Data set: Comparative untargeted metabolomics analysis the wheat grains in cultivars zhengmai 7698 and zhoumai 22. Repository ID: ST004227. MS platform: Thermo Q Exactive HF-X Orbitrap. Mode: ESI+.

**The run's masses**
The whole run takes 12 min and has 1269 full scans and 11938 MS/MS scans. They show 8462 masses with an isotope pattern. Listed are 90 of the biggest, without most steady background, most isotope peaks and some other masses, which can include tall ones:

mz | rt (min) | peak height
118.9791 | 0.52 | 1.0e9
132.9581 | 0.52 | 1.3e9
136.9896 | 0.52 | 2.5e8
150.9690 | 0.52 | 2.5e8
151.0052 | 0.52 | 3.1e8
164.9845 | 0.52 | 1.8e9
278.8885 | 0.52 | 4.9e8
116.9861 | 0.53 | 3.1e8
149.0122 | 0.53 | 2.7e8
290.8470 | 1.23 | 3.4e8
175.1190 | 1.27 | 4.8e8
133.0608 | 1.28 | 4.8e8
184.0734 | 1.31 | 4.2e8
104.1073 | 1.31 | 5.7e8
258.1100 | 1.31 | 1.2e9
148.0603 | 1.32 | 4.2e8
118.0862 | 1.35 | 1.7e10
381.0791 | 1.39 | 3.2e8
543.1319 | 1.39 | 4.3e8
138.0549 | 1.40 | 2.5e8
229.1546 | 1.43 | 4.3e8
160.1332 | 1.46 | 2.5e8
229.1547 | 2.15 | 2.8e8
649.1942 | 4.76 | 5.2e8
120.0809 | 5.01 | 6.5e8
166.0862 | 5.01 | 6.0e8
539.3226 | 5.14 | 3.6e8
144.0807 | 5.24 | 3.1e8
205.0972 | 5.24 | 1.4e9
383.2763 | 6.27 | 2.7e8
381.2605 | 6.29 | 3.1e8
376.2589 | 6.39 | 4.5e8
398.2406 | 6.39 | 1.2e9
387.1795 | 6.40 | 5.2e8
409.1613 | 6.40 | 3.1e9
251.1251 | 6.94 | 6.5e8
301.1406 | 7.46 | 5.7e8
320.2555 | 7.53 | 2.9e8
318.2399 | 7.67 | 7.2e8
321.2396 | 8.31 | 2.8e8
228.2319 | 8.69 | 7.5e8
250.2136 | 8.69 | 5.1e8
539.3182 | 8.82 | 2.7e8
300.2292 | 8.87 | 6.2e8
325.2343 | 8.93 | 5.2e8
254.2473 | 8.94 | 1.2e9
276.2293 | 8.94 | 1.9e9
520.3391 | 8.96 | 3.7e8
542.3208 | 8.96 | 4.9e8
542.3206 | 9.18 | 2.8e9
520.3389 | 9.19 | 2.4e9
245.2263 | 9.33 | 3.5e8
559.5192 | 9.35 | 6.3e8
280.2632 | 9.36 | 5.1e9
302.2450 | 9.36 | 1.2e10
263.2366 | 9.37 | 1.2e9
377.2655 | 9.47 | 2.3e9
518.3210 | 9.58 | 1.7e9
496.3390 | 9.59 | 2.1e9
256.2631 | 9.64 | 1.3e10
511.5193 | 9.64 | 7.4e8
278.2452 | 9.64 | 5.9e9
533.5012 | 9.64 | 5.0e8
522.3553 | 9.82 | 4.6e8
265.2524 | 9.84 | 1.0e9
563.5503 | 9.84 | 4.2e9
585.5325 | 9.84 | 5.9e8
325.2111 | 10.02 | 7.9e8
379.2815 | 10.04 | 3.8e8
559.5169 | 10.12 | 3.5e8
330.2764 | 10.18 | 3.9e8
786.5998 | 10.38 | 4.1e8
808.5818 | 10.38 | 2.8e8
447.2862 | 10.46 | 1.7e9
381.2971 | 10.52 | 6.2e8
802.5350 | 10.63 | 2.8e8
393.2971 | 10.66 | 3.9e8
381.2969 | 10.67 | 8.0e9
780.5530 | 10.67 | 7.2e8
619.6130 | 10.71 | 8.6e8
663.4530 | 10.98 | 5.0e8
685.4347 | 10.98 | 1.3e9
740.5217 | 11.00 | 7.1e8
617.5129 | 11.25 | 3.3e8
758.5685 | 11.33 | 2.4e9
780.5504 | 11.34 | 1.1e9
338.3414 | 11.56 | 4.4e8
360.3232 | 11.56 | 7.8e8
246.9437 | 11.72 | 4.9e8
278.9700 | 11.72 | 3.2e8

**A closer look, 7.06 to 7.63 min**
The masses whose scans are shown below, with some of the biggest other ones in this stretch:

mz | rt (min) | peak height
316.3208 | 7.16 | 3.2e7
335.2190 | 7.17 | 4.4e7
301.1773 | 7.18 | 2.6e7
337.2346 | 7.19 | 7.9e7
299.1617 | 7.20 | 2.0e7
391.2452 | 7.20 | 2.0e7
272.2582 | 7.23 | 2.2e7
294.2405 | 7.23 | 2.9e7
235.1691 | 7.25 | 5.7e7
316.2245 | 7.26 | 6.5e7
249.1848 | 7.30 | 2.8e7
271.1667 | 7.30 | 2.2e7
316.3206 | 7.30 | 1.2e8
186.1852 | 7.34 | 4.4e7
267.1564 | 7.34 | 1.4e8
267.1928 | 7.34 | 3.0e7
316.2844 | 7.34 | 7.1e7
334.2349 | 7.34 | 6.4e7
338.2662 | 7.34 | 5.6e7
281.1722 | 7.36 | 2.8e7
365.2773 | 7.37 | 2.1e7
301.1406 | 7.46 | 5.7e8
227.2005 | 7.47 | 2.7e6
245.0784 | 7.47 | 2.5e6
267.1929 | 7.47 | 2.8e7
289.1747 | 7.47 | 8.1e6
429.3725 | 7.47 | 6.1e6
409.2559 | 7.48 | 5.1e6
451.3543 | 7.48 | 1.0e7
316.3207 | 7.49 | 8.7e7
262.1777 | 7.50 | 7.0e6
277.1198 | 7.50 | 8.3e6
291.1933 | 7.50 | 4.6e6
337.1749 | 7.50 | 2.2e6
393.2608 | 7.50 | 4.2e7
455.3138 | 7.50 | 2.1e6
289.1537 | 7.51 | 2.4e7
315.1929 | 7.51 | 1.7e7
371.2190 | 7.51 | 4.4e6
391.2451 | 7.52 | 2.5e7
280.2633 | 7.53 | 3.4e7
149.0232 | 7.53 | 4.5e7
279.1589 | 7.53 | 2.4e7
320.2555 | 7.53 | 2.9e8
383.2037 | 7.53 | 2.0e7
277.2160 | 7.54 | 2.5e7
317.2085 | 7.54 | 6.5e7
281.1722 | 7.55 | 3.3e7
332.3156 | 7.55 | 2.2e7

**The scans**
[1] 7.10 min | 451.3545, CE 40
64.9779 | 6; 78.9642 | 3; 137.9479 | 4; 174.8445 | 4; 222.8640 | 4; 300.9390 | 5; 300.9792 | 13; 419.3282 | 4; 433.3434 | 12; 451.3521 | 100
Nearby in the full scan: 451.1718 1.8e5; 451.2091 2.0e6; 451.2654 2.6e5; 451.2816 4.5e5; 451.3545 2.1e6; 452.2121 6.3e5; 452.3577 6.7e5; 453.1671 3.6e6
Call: Neutral losses: CH4O to 419.3282. Best ion formula, uncertain: C29H48NaO2+. Another ion of the same compound would help confirm this. The spectrum may be mixed.

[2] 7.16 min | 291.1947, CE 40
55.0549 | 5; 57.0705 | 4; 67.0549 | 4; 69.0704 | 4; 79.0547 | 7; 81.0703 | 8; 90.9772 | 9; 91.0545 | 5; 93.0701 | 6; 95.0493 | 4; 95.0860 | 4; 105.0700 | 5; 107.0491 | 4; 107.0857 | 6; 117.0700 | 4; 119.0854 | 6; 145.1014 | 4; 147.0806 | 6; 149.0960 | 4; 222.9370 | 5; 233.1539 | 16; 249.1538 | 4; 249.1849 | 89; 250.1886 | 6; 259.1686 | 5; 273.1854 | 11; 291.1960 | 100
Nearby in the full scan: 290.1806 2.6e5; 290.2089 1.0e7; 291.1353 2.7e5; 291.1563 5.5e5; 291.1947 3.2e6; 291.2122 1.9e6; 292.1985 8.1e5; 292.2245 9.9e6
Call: Neutral losses: C2H2O to 249.1849. Best ion formula, uncertain: C18H27O3+. A better scan would help confirm this. Estimated probability 0.84. The spectrum may be mixed.

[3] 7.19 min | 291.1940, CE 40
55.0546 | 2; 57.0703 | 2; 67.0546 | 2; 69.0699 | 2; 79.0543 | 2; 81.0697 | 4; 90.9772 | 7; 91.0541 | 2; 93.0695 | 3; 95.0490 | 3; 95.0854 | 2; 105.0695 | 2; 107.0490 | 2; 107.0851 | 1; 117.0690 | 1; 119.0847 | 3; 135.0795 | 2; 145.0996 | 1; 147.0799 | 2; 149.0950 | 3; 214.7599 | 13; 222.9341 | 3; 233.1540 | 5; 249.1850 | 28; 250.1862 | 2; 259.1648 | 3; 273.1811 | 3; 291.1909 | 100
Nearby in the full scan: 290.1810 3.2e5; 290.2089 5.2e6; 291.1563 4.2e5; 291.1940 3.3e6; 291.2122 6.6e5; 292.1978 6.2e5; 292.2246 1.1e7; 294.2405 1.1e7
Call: Neutral losses: C2H2O to 249.1850. Low-mass fragments fit 105.0695 C8H9+, 93.0695 C7H9+, 81.0697 C6H9+, 79.0543 C6H7+, 67.0546 C5H7+.

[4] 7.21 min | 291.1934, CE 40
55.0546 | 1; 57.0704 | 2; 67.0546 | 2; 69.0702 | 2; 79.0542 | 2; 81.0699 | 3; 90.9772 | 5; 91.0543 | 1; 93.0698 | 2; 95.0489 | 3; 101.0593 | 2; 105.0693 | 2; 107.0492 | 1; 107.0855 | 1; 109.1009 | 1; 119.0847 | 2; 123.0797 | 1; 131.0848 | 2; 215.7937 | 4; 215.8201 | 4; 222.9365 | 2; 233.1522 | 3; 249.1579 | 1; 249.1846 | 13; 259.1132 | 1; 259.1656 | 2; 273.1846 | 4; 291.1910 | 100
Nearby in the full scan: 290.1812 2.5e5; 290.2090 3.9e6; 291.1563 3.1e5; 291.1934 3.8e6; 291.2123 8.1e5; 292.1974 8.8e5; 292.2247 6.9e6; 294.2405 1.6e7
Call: Neutral losses: H2O to 273.1846, C2H2O to 249.1846. Low-mass fragments fit 105.0693 C8H9+, 93.0698 C7H9+, 81.0699 C6H9+, 79.0542 C6H7+, 67.0546 C5H7+.

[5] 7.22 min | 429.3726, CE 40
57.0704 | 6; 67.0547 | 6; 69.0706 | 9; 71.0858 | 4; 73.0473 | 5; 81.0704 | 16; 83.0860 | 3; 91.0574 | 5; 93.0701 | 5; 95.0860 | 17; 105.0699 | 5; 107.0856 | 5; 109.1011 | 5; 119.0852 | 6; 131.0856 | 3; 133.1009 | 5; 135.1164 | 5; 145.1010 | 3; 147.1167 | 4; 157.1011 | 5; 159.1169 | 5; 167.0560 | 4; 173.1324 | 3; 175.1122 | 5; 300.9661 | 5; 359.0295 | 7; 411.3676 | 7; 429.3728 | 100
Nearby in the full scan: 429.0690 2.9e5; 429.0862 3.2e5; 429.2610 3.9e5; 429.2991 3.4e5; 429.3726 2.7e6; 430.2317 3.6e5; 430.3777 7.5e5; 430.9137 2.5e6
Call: C29H49O2+; most likely C29H48O2 as [M+H]+. No structure assigned. Estimated probability 0.89.
Chance of each structure for C29H48O2 [M+H]+: CCC(CCC(C)C1CCC2C3C(=O)C=C4CC(O)CCC4(C)C3CCC12C)C(C)C: 0.28; CCC(CCC(C)C1CCC2C3C(C=O)=C4CC(O)CCC4(C)C3CCC12C)C(C)C: 0.06; 1alpha-Hydroxyvitamin D5, C=C1C(=CC=C2CCCC3(C)C2CCC3C(C)CCC(CC)C(C)C)CC(O)CC1O: 0.03; Stigmastane-3,6-dione, CCC(CCC(C)C1CCC2C3CC(=O)C4CC(=O)CCC4(C)C3CCC12C)C(C)C: 0.03; not listed: 0.60

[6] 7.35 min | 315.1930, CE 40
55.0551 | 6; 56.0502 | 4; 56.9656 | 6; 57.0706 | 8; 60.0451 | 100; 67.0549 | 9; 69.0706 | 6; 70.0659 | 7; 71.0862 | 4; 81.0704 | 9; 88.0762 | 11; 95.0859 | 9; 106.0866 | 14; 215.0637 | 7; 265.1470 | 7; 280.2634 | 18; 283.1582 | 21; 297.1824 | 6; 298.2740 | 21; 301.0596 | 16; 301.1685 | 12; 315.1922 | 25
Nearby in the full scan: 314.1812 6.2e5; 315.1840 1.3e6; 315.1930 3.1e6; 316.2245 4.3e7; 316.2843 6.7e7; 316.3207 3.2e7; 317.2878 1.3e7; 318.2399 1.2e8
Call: Best ion formula, uncertain: C18H28NaO3+. Another ion of the same compound would help confirm this. Some main peaks are unassigned, so the spectrum may be mixed.

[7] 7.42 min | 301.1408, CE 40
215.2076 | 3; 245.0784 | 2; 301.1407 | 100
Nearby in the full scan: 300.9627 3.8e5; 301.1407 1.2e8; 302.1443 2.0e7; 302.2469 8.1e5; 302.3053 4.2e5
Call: Neutral losses: C4H8 to 245.0784. Best ion formula, uncertain: C16H22NaO4+. A better scan would help confirm this.

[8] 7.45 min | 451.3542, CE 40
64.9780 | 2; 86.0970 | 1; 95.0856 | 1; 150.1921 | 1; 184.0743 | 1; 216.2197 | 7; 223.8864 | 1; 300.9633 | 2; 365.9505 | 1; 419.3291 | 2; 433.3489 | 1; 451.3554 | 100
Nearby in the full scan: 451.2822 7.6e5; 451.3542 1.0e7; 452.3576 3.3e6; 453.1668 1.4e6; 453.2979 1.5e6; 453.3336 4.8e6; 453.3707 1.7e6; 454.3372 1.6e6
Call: Neutral losses: CH4O to 419.3291. Low-mass fragments fit 95.0856 C7H11+, 86.0970 C5H12N+.

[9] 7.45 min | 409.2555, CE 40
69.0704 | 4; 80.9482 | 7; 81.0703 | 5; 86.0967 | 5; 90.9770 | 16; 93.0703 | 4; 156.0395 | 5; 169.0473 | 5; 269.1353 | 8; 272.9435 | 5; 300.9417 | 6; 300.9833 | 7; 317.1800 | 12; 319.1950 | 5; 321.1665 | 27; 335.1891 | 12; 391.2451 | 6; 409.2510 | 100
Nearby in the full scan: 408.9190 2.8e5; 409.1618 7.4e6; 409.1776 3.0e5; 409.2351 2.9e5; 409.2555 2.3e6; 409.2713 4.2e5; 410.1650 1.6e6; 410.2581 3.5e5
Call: Low-mass fragments fit 93.0703 C7H9+, 86.0967 C5H12N+, 81.0703 C6H9+, 69.0704 C5H9+. Possible markers: 86.0967 (leucine or isoleucine immonium). The spectrum may be mixed.

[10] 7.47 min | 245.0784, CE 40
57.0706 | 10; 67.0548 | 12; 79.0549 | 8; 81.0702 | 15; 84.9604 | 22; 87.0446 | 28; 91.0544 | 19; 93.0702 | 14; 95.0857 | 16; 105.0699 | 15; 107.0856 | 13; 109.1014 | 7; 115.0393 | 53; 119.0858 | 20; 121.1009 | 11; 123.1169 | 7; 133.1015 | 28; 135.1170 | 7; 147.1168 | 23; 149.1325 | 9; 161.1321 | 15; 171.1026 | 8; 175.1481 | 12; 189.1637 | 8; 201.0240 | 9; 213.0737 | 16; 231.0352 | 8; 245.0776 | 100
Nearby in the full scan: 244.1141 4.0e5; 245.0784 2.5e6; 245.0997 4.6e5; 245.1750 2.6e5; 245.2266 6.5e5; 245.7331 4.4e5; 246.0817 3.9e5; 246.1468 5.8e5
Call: Elutes with scan 7, which has this ion among its fragments, so it may be a piece broken off in the ion source. Without that clue: Low-mass fragments fit 133.1015 C10H13+, 119.0858 C9H11+, 115.0393 C5H7O3+, 91.0544 C7H7+, 87.0446 C4H7O2+. Possible markers: 91.0544 (benzyl or tropylium). Formula candidates: C12H14NaO4+, score 0.11.

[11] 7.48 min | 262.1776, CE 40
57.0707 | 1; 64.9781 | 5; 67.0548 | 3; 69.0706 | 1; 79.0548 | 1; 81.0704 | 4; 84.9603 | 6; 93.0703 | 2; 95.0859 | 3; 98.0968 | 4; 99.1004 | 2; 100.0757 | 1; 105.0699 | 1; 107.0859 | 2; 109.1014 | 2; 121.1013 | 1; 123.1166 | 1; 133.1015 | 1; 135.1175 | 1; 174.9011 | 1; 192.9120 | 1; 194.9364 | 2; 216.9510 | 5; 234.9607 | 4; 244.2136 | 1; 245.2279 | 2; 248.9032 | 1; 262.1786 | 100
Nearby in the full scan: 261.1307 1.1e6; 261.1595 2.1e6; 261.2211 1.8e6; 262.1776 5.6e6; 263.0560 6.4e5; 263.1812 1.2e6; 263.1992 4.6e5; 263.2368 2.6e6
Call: Low-mass fragments fit 109.1014 C8H13+, 98.0968 C6H12N+, 95.0859 C7H11+, 81.0704 C6H9+, 67.0548 C5H7+.

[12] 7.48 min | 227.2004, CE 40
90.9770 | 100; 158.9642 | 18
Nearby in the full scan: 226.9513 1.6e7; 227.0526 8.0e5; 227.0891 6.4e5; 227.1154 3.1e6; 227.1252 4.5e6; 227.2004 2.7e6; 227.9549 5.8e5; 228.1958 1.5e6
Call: Best ion formula, uncertain: C14H27O2+. A better scan would help confirm this. Some main peaks are unassigned, so the spectrum may be mixed. The spectrum may be mixed.

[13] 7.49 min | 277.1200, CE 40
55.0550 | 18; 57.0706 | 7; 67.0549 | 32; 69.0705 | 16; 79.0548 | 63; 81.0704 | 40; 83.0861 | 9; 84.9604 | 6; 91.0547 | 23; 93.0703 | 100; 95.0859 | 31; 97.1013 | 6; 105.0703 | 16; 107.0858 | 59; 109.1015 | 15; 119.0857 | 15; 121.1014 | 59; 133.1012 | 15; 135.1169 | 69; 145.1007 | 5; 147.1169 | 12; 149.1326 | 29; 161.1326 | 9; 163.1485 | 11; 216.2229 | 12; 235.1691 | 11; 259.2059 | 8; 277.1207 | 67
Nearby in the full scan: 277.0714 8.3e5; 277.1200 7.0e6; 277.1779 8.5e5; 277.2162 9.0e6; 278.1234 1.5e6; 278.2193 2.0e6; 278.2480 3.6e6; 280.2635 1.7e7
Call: Low-mass fragments fit 135.1169 C10H15+, 121.1014 C9H13+, 107.0858 C8H11+, 93.0703 C7H9+, 79.0548 C6H7+. Formula candidates: C12H22O5P+, score 0.52. Top candidate: [M+H]+ of C12H21O5P. The spectrum may be mixed.

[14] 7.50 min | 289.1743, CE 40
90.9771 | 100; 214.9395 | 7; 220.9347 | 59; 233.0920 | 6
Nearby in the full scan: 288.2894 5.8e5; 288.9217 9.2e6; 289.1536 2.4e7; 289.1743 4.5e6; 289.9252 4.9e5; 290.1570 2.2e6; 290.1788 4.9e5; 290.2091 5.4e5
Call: Likely inorganic or metal-containing ion. Estimated probability 0.80. The spectrum may be mixed.

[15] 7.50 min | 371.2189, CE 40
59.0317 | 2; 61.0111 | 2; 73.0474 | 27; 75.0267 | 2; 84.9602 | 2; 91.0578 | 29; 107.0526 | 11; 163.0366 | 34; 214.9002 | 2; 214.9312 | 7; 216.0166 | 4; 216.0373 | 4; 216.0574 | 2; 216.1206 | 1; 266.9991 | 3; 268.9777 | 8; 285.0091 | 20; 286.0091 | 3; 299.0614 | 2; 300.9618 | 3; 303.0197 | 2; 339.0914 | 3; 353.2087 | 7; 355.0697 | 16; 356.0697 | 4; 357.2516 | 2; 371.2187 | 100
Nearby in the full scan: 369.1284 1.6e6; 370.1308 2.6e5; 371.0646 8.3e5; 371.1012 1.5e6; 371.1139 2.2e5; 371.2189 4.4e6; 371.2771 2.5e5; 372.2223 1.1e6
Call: Likely siloxane background ion. Estimated probability 0.95.

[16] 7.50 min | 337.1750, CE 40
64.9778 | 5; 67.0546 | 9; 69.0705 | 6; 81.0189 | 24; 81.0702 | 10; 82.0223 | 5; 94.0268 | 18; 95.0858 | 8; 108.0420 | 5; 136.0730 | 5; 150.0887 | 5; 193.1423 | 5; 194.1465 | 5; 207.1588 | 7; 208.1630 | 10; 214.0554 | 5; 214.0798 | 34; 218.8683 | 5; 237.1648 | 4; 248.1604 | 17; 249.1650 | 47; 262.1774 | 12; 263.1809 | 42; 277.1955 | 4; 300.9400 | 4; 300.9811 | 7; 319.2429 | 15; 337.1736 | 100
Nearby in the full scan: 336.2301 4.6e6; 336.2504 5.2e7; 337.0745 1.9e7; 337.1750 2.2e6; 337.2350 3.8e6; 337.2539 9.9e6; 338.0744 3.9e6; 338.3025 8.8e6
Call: Low-mass fragments fit 95.0858 C7H11+, 81.0702 C6H9+, 69.0705 C5H9+, 67.0546 C5H7+. The spectrum may be mixed.

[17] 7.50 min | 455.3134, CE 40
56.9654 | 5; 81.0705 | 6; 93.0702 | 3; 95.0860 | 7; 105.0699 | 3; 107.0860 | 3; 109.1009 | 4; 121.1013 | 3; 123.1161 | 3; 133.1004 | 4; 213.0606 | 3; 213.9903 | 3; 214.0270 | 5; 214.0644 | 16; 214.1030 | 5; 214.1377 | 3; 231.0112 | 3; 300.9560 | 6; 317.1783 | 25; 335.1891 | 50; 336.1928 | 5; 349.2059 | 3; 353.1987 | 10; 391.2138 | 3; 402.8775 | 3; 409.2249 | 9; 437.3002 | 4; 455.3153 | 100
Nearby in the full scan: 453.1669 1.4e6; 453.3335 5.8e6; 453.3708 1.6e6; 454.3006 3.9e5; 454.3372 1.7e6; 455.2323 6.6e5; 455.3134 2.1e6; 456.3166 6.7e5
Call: Low-mass fragments fit 109.1009 C8H13+, 107.0860 C8H11+, 95.0860 C7H11+, 93.0702 C7H9+, 81.0705 C6H9+.

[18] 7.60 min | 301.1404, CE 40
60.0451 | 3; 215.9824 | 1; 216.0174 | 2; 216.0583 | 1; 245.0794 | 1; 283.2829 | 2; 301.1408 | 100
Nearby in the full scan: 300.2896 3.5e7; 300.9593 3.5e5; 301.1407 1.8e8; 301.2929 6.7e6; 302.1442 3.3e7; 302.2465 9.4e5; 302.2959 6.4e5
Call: Neutral losses: C4H8 to 245.0794. The ion is C16H22NaO4+. Another ion of the same compound would help confirm this.

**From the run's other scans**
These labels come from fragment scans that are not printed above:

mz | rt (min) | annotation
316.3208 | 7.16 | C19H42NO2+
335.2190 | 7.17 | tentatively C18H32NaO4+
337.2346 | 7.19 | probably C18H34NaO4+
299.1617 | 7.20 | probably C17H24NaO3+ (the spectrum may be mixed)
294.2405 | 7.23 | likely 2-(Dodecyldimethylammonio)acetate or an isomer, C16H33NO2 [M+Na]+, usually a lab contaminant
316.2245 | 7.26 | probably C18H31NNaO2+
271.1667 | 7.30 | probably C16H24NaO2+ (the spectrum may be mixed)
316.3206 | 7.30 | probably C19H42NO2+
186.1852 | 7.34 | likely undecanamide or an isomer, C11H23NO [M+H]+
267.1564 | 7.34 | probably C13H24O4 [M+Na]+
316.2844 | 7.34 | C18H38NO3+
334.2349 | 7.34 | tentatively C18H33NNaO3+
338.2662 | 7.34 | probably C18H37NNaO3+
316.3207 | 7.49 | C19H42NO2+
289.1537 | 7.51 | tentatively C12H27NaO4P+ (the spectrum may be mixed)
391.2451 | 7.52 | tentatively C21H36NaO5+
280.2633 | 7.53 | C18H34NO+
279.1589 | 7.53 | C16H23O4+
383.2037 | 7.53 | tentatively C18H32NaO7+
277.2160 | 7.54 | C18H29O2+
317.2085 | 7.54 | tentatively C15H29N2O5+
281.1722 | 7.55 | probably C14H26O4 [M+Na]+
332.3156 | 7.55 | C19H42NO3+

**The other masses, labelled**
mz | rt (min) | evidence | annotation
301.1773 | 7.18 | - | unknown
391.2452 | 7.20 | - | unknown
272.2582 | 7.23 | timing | probably [M+H]+ of the molecule that gives 294.2405 (likely 2-(Dodecyldimethylammonio)acetate or an isomer), usually a lab contaminant
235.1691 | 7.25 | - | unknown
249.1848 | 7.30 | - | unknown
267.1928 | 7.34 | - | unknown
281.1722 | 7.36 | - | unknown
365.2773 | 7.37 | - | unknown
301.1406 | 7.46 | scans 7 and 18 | tentatively C16H22NaO4+
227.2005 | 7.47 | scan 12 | tentatively C14H27O2+ (the spectrum may be mixed)
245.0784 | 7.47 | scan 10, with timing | probably an in-source fragment of the molecule that gives 301.1406 (tentatively C16H22NaO4+)
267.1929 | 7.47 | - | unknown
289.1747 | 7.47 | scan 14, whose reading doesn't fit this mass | unknown
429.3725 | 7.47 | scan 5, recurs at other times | probably C29H48O2 [M+H]+ (perhaps background, or a peak's tail)
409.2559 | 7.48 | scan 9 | unknown
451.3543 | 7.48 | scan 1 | tentatively C29H48NaO2+ (the spectrum may be mixed)
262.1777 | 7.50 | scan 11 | unknown
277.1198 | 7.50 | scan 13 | unknown
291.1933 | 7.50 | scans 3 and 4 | unknown
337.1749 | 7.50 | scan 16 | unknown
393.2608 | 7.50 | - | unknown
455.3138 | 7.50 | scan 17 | unknown
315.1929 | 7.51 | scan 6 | tentatively C18H28NaO3+ (the spectrum may be mixed)
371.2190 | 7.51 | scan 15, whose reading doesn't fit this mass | unknown
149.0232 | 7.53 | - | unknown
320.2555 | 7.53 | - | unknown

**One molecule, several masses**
- At 7.23 min, 2 masses probably come from one molecule, likely 2-(Dodecyldimethylammonio)acetate or an isomer (C16H33NO2), usually a lab contaminant: 294.2405 [M+Na]+ and 272.2582 [M+H]+.